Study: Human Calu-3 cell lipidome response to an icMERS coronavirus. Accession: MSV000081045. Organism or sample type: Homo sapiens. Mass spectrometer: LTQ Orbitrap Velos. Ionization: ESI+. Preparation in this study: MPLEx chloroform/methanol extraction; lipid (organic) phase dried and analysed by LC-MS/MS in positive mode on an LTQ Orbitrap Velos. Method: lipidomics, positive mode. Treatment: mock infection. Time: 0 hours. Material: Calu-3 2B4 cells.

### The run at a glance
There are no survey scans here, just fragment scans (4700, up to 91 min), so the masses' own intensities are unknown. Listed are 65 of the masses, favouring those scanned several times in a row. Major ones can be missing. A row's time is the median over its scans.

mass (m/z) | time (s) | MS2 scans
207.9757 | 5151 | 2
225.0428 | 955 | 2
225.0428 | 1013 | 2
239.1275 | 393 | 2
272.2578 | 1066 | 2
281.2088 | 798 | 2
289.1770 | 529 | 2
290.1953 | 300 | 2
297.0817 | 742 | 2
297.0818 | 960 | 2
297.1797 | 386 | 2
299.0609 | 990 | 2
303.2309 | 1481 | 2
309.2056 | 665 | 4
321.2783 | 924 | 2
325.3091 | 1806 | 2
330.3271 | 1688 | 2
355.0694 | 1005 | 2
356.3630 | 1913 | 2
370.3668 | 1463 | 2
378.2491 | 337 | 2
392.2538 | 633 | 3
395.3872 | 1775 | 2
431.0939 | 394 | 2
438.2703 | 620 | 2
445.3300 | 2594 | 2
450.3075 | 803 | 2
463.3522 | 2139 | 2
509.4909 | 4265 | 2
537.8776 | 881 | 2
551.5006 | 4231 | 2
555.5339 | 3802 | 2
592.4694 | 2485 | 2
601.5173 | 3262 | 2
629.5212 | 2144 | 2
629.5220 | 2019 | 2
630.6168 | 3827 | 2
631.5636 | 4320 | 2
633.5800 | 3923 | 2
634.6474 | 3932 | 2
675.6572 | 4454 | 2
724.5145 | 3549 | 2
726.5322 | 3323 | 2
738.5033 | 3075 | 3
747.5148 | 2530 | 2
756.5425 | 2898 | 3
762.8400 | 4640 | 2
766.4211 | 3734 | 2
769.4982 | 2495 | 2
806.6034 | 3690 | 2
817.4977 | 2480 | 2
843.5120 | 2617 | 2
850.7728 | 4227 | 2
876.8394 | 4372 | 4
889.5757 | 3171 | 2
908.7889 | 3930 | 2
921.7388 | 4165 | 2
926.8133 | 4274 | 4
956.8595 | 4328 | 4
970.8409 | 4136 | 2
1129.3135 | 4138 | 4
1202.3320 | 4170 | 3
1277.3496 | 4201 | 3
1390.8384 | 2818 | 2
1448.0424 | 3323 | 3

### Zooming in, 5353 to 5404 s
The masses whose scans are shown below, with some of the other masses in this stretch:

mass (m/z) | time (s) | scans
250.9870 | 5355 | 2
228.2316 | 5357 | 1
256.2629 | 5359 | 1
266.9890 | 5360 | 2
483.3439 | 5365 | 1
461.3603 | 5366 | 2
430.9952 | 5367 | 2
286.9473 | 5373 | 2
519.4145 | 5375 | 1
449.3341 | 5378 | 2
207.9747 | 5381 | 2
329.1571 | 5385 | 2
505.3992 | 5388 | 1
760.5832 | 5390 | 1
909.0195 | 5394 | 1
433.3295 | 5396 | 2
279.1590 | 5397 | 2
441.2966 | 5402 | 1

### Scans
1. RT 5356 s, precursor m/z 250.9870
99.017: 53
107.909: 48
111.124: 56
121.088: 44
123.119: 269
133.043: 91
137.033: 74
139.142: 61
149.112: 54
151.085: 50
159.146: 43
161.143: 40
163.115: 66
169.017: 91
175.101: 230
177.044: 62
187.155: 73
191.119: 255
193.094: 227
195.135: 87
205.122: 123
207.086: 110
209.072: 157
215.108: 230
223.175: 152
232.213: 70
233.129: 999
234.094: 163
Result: Likely inorganic or metal-containing ion. This scan alone may not settle the call. (p = 0.78)

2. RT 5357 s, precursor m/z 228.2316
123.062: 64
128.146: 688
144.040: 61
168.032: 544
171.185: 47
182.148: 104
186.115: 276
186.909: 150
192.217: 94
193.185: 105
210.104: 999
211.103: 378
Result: Best ion formula, uncertain: C14H30NO+. Much of the strong signal is not assigned to this ion.

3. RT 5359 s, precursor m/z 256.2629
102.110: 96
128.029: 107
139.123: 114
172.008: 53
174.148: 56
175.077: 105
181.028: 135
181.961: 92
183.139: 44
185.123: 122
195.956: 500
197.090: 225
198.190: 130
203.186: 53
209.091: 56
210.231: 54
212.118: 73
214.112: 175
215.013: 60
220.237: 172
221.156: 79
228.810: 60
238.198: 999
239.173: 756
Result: Best ion formula, uncertain: C16H34NO+. Much of the strong signal is not assigned to this ion.

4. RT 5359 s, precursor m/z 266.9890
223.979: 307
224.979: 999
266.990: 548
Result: Likely inorganic or metal-containing ion. (p = 0.80)

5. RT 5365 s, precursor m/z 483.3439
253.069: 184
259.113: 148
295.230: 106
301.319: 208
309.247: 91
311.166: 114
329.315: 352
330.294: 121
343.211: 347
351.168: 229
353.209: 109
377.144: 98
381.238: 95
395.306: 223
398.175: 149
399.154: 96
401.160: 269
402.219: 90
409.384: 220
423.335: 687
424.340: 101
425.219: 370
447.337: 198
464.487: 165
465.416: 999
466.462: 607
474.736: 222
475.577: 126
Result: Best ion formula, uncertain: C29H48NaO4+. This scan alone may not settle the call.

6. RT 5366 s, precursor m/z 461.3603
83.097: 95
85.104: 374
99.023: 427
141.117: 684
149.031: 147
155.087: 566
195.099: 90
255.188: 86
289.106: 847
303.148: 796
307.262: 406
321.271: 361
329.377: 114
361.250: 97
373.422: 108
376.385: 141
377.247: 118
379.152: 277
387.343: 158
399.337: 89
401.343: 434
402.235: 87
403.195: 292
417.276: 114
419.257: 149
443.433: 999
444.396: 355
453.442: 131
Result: Best ion formula, uncertain: C29H49O4+. This scan alone may not settle the call. Much of the strong signal is not assigned to this ion.

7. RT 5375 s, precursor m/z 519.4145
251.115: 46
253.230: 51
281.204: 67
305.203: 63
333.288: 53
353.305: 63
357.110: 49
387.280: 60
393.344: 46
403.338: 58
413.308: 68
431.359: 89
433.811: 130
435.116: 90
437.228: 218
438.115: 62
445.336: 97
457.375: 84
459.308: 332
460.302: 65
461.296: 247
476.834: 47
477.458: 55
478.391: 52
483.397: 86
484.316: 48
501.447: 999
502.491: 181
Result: Best ion formula, uncertain: C31H55N2O4+. This scan alone may not settle the call.

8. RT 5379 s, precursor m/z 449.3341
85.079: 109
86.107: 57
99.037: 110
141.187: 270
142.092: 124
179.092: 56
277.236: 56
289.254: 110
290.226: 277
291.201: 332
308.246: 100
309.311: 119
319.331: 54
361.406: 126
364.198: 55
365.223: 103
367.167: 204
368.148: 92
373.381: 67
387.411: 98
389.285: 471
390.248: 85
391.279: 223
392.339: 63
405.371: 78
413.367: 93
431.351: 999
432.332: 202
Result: Best ion formula, uncertain: C26H45N2O4+. This scan alone may not settle the call. Much of the strong signal is not assigned to this ion.

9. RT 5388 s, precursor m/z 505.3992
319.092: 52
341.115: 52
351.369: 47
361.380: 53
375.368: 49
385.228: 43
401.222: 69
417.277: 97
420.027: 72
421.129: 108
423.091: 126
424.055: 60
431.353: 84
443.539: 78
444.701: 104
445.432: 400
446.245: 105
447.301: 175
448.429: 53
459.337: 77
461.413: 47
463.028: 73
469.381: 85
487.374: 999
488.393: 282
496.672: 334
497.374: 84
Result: Best ion formula, uncertain: C30H53N2O4+. This scan alone may not settle the call.

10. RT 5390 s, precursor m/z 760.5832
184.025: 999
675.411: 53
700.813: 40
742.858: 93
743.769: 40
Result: Tentatively the lipid PC 34:1 (C42H82NO8P, [M+H]+). This scan alone may not settle the call. (p = 0.60).
Peak formulas, by exact mass:
184.025 = C7H6NO5+

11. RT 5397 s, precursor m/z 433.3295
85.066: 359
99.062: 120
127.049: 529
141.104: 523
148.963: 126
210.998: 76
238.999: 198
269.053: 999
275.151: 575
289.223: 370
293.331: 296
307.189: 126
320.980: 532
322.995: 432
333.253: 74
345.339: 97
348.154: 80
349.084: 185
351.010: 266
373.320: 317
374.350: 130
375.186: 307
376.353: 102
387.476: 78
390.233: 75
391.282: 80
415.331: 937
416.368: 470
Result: Best ion formula, uncertain: C27H45O4+. Much of the strong signal is not assigned to this ion.

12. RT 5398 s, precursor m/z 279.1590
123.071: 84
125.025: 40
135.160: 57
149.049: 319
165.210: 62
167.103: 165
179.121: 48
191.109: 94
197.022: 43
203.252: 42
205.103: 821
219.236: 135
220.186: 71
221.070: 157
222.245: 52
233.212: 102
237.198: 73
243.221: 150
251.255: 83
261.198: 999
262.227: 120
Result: Best ion formula, uncertain: C16H23O4+. This scan alone may not settle the call. Much of the strong signal is not assigned to this ion.

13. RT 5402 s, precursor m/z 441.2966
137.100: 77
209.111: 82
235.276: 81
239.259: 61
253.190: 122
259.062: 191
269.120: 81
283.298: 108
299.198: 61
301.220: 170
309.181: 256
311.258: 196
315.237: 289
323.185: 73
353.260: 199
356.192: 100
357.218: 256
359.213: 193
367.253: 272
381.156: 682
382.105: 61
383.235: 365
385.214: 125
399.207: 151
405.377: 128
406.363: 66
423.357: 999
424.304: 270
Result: Best ion formula, uncertain: C26H42NaO4+. Another ion of the same compound would help confirm this.

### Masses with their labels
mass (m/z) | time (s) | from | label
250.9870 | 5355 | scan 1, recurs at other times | probably an inorganic or metal-containing ion (perhaps background, or a peak's tail)
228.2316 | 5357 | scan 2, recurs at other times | tentatively C14H30NO+ (the spectrum may be mixed) (perhaps background, or a peak's tail)
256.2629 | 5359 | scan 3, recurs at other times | tentatively C16H34NO+ (the spectrum may be mixed) (perhaps background, or a peak's tail)
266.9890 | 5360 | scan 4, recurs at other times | probably an inorganic or metal-containing ion (perhaps background, or a peak's tail)
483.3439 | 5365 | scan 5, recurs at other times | tentatively C29H48NaO4+ (perhaps background, or a peak's tail)
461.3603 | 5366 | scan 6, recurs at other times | tentatively C29H49O4+ (the spectrum may be mixed) (perhaps background, or a peak's tail)
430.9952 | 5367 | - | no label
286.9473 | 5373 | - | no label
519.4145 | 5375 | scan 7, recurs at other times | tentatively C31H55N2O4+ (perhaps background, or a peak's tail)
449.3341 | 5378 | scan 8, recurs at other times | tentatively C26H45N2O4+ (the spectrum may be mixed) (perhaps background, or a peak's tail)
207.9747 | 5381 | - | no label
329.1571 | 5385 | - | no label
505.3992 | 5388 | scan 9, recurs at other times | tentatively C30H53N2O4+ (perhaps background, or a peak's tail)
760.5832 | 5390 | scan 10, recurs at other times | tentatively PC 34:1, C42H82NO8P [M+H]+ (perhaps background, or a peak's tail)
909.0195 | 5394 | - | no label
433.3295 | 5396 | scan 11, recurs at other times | tentatively C27H45O4+ (the spectrum may be mixed) (perhaps background, or a peak's tail)
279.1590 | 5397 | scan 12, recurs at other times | tentatively C16H23O4+ (the spectrum may be mixed) (perhaps background, or a peak's tail)
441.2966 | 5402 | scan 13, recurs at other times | tentatively C26H42NaO4+ (perhaps background, or a peak's tail)